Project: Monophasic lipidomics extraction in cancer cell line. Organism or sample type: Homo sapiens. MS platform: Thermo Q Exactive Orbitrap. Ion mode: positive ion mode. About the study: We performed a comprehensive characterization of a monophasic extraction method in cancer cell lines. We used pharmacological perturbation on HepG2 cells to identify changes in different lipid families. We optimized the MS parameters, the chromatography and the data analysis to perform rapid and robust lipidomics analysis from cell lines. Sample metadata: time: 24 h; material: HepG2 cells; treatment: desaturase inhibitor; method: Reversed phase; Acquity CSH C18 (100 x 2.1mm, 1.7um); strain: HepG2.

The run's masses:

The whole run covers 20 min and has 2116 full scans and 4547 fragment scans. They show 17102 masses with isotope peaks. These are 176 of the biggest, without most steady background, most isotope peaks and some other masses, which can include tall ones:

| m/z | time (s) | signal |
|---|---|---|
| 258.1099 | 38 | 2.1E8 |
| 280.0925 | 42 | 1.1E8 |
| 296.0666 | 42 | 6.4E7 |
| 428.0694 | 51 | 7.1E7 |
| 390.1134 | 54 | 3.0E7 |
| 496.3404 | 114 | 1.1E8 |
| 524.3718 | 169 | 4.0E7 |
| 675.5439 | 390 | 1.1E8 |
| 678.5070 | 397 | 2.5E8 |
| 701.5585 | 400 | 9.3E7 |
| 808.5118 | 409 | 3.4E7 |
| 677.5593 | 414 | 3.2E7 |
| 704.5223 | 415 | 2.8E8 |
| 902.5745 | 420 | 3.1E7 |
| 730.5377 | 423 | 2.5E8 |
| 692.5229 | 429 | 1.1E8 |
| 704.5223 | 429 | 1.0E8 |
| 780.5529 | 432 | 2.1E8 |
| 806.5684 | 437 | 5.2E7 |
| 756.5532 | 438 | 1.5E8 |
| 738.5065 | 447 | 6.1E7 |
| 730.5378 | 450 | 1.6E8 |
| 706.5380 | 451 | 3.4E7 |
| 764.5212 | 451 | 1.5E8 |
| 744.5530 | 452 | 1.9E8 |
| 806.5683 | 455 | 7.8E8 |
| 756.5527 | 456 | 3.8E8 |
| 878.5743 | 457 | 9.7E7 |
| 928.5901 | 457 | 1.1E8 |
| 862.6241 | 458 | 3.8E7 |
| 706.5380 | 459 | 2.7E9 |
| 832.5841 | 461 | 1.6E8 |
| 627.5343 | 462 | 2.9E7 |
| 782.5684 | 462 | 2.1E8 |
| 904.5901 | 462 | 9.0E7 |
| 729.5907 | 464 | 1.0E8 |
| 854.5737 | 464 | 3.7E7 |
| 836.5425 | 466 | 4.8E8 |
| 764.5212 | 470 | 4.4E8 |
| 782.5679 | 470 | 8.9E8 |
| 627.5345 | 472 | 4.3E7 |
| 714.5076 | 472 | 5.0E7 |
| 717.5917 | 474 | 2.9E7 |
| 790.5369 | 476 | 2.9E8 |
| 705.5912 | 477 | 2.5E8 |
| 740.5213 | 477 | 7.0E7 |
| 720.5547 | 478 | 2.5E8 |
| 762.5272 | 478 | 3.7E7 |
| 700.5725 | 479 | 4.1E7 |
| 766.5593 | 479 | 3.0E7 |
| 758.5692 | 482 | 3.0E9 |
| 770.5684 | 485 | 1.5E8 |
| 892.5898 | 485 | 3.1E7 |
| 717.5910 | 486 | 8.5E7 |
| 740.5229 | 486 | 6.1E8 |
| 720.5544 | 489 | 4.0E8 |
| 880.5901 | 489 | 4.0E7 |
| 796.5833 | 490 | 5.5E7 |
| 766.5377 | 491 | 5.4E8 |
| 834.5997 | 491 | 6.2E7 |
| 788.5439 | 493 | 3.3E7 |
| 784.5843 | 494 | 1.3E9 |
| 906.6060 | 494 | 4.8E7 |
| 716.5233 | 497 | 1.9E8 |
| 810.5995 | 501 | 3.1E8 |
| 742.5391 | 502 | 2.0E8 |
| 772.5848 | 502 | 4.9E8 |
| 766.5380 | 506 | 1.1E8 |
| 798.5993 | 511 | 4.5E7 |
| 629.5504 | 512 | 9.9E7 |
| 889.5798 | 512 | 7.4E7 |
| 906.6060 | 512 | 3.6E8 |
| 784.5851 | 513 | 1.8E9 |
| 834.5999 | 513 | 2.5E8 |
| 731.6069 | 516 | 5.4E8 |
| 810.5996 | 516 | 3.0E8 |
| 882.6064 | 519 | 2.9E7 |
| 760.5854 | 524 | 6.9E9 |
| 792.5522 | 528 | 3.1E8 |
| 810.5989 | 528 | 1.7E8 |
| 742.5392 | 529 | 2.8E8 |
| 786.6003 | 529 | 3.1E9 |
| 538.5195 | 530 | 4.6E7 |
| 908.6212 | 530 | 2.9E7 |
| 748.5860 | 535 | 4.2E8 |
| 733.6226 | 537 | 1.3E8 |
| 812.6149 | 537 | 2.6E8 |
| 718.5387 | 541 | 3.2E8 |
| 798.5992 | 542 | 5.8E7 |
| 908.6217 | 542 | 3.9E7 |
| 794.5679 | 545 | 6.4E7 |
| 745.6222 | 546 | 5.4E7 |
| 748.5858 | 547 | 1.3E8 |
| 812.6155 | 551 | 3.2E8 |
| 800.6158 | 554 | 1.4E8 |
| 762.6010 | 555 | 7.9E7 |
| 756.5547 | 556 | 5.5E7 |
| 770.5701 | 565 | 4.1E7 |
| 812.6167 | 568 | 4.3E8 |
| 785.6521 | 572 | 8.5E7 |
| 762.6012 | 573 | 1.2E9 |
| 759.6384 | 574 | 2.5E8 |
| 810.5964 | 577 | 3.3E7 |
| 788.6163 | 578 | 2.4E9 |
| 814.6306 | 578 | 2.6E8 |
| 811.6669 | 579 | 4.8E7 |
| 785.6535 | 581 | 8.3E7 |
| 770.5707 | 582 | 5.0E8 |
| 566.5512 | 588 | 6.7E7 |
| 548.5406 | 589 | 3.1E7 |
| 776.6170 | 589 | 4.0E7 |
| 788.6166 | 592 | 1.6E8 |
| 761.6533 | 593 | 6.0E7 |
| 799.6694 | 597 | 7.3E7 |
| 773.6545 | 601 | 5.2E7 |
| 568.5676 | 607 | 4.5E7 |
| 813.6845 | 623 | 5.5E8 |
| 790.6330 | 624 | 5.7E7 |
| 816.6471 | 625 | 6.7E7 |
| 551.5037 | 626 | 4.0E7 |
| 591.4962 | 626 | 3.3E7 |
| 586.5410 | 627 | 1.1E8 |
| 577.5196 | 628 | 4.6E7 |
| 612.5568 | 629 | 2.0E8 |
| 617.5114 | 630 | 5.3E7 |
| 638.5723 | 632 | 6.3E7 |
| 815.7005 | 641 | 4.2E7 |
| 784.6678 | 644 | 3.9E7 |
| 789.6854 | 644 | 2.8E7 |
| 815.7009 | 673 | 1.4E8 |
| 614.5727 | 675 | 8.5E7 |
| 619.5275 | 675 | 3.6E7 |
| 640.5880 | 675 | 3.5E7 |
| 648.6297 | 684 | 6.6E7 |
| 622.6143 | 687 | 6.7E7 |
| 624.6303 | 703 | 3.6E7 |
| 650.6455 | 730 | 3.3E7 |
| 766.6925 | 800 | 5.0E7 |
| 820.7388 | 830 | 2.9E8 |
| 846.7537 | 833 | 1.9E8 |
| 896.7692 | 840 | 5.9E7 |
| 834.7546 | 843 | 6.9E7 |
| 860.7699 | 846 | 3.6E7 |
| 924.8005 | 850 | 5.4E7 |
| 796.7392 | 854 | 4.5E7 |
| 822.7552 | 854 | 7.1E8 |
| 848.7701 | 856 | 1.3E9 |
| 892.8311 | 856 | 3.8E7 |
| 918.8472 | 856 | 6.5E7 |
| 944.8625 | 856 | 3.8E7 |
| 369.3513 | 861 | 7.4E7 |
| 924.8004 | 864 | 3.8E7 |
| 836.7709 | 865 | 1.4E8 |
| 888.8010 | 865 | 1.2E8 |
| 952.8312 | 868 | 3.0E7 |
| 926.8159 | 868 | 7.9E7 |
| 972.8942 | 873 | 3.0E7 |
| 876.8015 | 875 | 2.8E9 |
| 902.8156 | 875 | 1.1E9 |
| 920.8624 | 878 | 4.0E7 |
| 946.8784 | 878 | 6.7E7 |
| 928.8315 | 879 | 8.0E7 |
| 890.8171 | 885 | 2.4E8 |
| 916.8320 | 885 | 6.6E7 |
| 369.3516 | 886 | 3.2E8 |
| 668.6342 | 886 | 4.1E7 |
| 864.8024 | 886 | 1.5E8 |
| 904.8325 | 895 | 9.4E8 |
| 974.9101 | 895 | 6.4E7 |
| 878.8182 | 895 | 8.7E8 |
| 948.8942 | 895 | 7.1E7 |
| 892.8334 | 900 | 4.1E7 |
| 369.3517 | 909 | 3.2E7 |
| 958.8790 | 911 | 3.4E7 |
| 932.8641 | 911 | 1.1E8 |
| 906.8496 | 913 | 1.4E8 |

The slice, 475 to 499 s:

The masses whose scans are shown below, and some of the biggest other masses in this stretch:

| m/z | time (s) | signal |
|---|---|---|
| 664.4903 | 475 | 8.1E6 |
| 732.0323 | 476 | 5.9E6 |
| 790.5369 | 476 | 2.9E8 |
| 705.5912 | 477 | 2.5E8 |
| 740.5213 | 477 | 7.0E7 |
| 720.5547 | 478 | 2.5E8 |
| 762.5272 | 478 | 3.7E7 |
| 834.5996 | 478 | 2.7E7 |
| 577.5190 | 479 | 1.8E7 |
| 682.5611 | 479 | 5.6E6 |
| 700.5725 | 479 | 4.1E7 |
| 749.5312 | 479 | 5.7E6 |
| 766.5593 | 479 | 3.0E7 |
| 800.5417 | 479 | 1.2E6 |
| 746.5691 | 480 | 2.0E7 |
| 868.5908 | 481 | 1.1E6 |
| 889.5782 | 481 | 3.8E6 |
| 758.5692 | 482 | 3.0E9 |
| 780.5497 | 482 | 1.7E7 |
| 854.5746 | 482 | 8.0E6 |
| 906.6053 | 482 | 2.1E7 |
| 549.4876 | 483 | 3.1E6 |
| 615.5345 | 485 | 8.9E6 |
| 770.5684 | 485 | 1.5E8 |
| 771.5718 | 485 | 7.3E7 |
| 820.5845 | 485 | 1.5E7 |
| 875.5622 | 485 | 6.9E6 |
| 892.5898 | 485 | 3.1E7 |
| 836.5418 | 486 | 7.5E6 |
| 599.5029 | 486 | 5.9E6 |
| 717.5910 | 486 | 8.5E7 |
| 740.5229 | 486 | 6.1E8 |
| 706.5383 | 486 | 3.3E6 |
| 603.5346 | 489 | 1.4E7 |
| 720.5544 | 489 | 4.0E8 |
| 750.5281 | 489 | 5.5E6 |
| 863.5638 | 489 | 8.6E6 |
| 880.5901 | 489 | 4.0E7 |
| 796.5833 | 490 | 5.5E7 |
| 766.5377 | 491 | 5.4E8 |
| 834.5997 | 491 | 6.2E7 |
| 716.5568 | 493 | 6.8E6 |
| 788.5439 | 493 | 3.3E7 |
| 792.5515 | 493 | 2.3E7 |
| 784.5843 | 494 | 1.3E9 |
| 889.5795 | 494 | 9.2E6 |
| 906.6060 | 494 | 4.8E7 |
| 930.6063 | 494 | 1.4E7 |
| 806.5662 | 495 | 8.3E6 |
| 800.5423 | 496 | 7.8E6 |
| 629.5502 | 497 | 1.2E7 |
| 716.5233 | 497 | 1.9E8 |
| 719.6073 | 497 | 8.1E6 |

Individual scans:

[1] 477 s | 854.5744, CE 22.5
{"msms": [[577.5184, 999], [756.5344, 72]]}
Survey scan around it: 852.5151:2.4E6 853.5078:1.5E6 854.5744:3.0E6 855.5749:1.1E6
PI 34:1, C43H81O13P, [M+NH4]+; phosphatidylinositol by its class-specific fragments.
Fragment ions:
756.5344 = C38H79NO11P+ loss of C5H6O2
577.5184 = C37H69O4+

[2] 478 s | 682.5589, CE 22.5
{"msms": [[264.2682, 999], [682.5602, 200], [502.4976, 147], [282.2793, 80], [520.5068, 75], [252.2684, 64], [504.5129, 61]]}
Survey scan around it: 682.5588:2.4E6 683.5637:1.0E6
Likely the lipid HexCer 34:1;O2 (C40H77NO8, [M+H-H2O]+). (p = 0.81).
Fragment ions:
682.5602 = precursor
520.5068 = C34H66NO2+
504.5129 = C34H66NO+
502.4976 = C34H64NO+
282.2793 = C18H36NO+
264.2682 = C18H34N+
252.2684 = C17H34N+

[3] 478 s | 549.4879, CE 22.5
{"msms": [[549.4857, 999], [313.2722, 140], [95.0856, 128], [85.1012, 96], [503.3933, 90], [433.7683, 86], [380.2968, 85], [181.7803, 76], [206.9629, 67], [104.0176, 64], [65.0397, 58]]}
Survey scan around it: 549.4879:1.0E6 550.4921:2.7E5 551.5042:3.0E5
Ion formula C35H65O4+; adduct and structure open. This scan alone may not settle the call.

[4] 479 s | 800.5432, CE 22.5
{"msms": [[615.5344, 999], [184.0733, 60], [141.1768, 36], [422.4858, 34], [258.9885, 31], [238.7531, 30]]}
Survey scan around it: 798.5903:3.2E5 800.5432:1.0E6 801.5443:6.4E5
phosphatidylserine; PS 37:3; C43H78NO10P; [M+H]+.
Fragment ions:
615.5344 = C40H71O4+

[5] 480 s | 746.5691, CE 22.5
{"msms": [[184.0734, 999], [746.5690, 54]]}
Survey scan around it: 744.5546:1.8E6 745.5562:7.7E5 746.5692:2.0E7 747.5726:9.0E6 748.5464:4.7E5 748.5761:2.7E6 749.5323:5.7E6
Lipid PC 33:1 (C41H80NO8P, [M+H]+); chains and positions are not fixed. (p = 1.00).
Fragment ions:
746.5690 = precursor
184.0734 = C5H15NO4P+

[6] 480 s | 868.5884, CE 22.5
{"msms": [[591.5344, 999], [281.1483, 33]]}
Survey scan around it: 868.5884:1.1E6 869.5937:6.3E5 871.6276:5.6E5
PI 35:1, C44H83O13P, [M+NH4]+; phosphatidylinositol by its class-specific fragments.
Fragment ions:
591.5344 = C38H71O4+

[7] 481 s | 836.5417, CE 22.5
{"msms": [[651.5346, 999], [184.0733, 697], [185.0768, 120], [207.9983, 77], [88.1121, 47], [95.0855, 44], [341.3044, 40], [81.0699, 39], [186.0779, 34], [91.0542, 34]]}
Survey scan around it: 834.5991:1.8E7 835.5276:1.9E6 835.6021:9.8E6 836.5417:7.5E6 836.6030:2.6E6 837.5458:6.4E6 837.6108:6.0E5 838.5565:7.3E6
PS 40:6, C46H78NO10P, [M+H]+; phosphatidylserine by its class-specific fragments.
Fragment ions:
95.0855 = C7H11+
88.1121 = C5H14N+

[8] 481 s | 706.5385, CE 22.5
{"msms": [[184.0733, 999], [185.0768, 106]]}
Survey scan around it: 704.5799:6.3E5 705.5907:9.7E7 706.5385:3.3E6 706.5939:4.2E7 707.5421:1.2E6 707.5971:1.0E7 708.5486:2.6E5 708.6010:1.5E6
Likely formula C38H76NO8P ([M+H]+, ion C38H77NO8P+). (p = 0.97). Class: Glycerophospholipids.
Fragment ions:
184.0733 = C5H15NO4P+

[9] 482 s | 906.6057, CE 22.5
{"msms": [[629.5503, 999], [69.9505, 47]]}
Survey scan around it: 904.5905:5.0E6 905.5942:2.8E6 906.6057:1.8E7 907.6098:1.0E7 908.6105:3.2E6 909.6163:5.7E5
PI 38:3, C47H85O13P, [M+NH4]+; phosphatidylinositol by its class-specific fragments.
Fragment ions:
629.5503 = C41H73O4+

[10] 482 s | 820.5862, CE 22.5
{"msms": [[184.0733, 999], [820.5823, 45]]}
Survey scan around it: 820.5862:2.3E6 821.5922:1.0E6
Likely formula C47H82NO8P ([M+H]+, ion C47H83NO8P+). (p = 0.97). Class: Glycerophospholipids.
Fragment ions:
820.5823 = precursor
184.0733 = C5H15NO4P+

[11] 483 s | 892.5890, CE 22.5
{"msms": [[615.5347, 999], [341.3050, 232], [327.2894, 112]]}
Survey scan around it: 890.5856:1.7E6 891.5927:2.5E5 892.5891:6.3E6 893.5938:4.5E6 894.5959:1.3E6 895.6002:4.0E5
PI 37:3, C46H83O13P, [M+NH4]+; phosphatidylinositol by its class-specific fragments. Sum composition; the individual chains are not resolved.
Fragment ions:
615.5347 = C40H71O4+
341.3050 = C21H41O3+
327.2894 = C20H39O3+

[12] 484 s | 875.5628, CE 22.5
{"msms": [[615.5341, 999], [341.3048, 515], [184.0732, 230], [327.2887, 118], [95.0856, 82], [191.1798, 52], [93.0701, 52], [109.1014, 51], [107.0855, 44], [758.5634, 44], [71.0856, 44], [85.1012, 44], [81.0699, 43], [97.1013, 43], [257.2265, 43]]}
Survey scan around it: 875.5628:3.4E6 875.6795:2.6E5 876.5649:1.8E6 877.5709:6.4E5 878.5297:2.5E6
Appears at about the same time as scan 11, and the two masses fit one molecule, C46H83O13P, as [M+NH4]+ there and [M+H]+ here. Lipid PI 37:3 (C46H83O13P, [M+H]+); chains and positions are not fixed. (p = 0.93).
Fragment ions:
615.5341 = C40H71O4+
341.3048 = C21H41O3+
327.2887 = C20H39O3+
257.2265 = C19H29+
191.1798 = C14H23+
109.1014 = C8H13+
107.0855 = C8H11+
97.1013 = C7H13+
95.0856 = C7H11+
93.0701 = C7H9+
85.1012 = C6H13+
81.0699 = C6H9+
71.0856 = C5H11+

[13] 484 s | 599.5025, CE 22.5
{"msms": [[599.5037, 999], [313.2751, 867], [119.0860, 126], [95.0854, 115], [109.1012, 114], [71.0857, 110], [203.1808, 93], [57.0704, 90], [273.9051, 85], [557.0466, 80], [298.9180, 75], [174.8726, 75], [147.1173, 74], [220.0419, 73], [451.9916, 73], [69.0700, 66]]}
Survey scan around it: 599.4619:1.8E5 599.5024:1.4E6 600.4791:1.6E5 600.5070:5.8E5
Fragments with one fitting formula: 147.1173 C11H15+, 119.0860 C9H11+, 109.1012 C8H13+, 95.0854 C7H11+, 71.0857 C5H11+, 69.0700 C5H9+, 57.0704 C4H9+. No formula scored well. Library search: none.

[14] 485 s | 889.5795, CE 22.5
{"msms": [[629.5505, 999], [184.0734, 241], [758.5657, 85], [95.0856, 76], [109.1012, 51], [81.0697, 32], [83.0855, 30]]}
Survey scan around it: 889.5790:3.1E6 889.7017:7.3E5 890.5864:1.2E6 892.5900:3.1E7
Comes out with scan 9, and the two masses fit one molecule, C47H85O13P, as [M+NH4]+ there and [M+H]+ here. So this ion is probably C47H86O13P+.
Fragment ions:
629.5505 = C41H73O4+
109.1012 = C8H13+
95.0856 = C7H11+

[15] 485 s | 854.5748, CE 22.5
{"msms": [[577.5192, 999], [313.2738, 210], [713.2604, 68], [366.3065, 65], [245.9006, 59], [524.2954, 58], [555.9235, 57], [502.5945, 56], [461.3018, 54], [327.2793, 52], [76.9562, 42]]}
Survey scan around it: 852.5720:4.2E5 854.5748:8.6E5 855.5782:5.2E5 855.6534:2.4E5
Level 3: PI 34:1 | C43H81O13P | [M+NH4]+.
Fragment ions:
577.5192 = C37H69O4+
524.2954 = C24H47NO9P+
461.3018 = C24H46O6P+
313.2738 = C19H37O3+

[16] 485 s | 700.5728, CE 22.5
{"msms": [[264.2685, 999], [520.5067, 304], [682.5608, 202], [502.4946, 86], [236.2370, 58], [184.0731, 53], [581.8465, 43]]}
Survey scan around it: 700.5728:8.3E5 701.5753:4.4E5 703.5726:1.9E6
Comes out with scan 2, and together they fit one molecule, C40H77NO8, as [M+H-H2O]+ there and [M+H]+ here. HexCer 18:1;O2/16:0, C40H77NO8, [M+H]+; hexosylceramide by its class-specific fragments.
Fragment ions:
682.5608 = C40H76NO7+ loss of H2O
520.5067 = C34H66NO2+
264.2685 = C18H34N+
236.2370 = C16H30N+

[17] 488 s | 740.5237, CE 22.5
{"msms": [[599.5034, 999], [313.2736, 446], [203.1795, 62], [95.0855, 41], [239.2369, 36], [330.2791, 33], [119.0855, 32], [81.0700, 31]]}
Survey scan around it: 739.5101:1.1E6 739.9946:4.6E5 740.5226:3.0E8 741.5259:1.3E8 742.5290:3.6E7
Fragments are those of a phosphatidylethanolamine. Mass fits PE 36:4, C41H74NO8P, as [M+H]+.
Fragment ions:
599.5034 = C39H67O4+
313.2736 = C19H37O3+
203.1795 = C15H23+
95.0855 = C7H11+

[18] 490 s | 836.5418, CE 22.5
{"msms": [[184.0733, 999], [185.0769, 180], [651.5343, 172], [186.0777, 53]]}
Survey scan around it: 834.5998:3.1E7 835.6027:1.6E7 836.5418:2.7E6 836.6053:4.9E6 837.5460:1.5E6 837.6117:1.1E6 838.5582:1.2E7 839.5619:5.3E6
Likely formula C46H78NO10P ([M+H]+, ion C46H79NO10P+). (p = 0.97). Class: Glycerophospholipids.
Fragment ions:
184.0733 = C5H15NO4P+

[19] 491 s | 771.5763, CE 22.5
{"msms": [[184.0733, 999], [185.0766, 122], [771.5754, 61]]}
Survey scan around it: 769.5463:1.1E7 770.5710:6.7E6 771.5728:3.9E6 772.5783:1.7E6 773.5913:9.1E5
Ion formula C43H81NO8P+; adduct and structure open. (p = 0.91) Class: Glycerophospholipids. What was isolated is the M+1 isotope of that ion.

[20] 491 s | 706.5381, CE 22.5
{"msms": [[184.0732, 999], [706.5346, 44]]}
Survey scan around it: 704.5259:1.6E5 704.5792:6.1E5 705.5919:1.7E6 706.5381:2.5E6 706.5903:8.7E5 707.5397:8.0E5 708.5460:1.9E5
Likely formula C38H76NO8P ([M+H]+, ion C38H77NO8P+). (p = 0.97). Class: Glycerophospholipids.
Fragment ions:
706.5346 = precursor
184.0732 = C5H15NO4P+

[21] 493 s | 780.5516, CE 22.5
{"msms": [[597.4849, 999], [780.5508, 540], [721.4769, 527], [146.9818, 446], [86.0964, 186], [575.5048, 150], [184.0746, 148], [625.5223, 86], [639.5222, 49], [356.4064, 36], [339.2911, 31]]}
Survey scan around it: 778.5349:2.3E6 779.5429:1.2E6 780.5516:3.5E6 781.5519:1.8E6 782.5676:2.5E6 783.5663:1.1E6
Likely formula C42H80NO8P ([M+Na]+, ion C42H80NNaO8P+). (p = 0.97). Class: Glycerophospholipids.
Fragment ions:
780.5508 = precursor
721.4769 = C39H71NaO8P+ loss of C3H9N
625.5223 = C41H69O4+
575.5048 = C37H67O4+
184.0746 = C12H10NO+
146.9818 = C2H5NaO4P+
86.0964 = C5H12N+

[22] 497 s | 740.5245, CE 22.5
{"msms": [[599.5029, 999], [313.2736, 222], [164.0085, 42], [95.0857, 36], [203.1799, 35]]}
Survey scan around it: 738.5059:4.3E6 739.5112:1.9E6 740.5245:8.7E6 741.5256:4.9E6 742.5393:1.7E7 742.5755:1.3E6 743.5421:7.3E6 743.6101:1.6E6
Lipid: PE 36:4 (C41H74NO8P, [M+H]+).
Fragment ions:
599.5029 = C39H67O4+
313.2736 = C19H37O3+

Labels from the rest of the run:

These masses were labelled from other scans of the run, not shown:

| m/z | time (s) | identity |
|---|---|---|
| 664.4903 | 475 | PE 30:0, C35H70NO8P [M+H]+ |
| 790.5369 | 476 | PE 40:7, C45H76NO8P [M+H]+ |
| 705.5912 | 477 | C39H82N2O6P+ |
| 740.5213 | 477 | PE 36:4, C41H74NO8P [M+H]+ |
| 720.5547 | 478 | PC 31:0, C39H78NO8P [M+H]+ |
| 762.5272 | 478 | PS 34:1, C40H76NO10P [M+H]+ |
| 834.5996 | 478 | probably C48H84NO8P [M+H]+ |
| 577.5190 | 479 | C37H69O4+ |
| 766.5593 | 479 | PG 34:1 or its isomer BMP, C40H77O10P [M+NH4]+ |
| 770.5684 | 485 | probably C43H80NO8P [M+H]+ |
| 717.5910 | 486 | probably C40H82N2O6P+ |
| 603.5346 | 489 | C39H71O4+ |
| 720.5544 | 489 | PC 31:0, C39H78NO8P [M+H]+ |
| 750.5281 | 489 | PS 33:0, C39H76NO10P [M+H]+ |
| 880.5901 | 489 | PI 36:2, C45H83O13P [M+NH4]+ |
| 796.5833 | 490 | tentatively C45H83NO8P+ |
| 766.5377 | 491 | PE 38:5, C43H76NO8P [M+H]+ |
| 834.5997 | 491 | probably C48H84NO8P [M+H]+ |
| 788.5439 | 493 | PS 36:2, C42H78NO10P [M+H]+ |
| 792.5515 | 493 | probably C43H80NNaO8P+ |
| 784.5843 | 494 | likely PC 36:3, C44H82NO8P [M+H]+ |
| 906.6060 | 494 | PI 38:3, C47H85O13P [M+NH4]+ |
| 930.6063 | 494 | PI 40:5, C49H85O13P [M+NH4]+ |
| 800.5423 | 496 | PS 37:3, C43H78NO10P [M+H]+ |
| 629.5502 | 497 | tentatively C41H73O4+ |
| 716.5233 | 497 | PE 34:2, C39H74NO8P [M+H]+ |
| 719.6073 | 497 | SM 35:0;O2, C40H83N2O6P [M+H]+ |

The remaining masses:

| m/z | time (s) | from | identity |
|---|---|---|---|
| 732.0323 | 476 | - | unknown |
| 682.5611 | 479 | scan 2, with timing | probably [M+H-H2O]+ of the molecule that gives 700.5725 (HexCer 18:1;O2/16:0) |
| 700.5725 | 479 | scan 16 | HexCer 18:1;O2/16:0, C40H77NO8 [M+H]+ |
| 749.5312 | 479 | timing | probably [M+H]+ of the molecule that gives 766.5593 (PG 34:1 or its isomer BMP) |
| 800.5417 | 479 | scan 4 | PS 37:3, C43H78NO10P [M+H]+ |
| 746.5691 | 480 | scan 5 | PC 33:1, C41H80NO8P [M+H]+ |
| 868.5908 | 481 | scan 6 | PI 35:1, C44H83O13P [M+NH4]+ |
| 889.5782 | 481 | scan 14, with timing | probably [M+H]+ of the molecule that gives 906.6053 (PI 38:3) |
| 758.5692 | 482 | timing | probably [M+H]+ of the molecule that gives 780.5497 (C42H80NO8P) |
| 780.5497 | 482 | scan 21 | probably C42H80NO8P [M+Na]+ |
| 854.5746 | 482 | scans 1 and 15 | PI 34:1, C43H81O13P [M+NH4]+ |
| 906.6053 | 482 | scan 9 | PI 38:3, C47H85O13P [M+NH4]+ |
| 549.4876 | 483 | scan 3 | probably C35H65O4+ |
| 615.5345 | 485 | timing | probably an in-source fragment of the molecule that gives 892.5898 (PI 37:3) |
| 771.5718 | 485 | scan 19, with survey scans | probably an isotope peak of 770.5684 |
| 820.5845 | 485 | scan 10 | probably C47H82NO8P [M+H]+ |
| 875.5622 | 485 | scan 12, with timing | probably [M+H]+ of the molecule that gives 892.5898 (PI 37:3) |
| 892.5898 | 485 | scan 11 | PI 37:3, C46H83O13P [M+NH4]+ |
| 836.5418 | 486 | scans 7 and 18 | PS 40:6, C46H78NO10P [M+H]+ |
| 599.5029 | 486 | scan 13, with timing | probably an in-source fragment of the molecule that gives 740.5229 (PE 36:4) |
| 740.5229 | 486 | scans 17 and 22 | PE 36:4, C41H74NO8P [M+H]+ |
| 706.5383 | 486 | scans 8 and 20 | probably C38H76NO8P [M+H]+ |
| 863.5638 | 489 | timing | probably [M+H]+ of the molecule that gives 880.5901 (PI 36:2) |
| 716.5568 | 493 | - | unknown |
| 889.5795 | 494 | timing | probably [M+H]+ of the molecule that gives 906.6060 (PI 38:3) |
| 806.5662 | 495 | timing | probably [M+Na]+ of the molecule that gives 784.5843 (likely PC 36:3) |

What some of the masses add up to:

- At 479 s, 2 masses probably come from one molecule, HexCer 18:1;O2/16:0 (C40H77NO8): 700.5725 [M+H]+ and 682.5611 [M+H-H2O]+.
- At 479 s, 2 masses probably come from one molecule, PG 34:1 or its isomer BMP (C40H77O10P): 766.5593 [M+NH4]+ and 749.5312 [M+H]+.
- At 482 s, 2 masses probably come from one molecule, PI 38:3 (C47H85O13P): 906.6053 [M+NH4]+ and 889.5782 [M+H]+.
- At 482 s, 2 masses probably come from one molecule, C42H80NO8P: 780.5497 [M+Na]+ and 758.5692 [M+H]+.
- At 485 s, 3 masses probably come from one molecule, PI 37:3 (C46H83O13P): 892.5898 [M+NH4]+, 875.5622 [M+H]+ and 615.5345 fragment.
- At 486 s, 2 masses probably come from one molecule, PE 36:4 (C41H74NO8P): 740.5229 [M+H]+ and 599.5029 fragment.
- At 489 s, 2 masses probably come from one molecule, PI 36:2 (C45H83O13P): 880.5901 [M+NH4]+ and 863.5638 [M+H]+.
- At 494 s, 2 masses probably come from one molecule, likely PC 36:3 (C44H82NO8P): 784.5843 [M+H]+ and 806.5662 [M+Na]+.
- At 494 s, 2 masses probably come from one molecule, PI 38:3 (C47H85O13P): 906.6060 [M+NH4]+ and 889.5795 [M+H]+.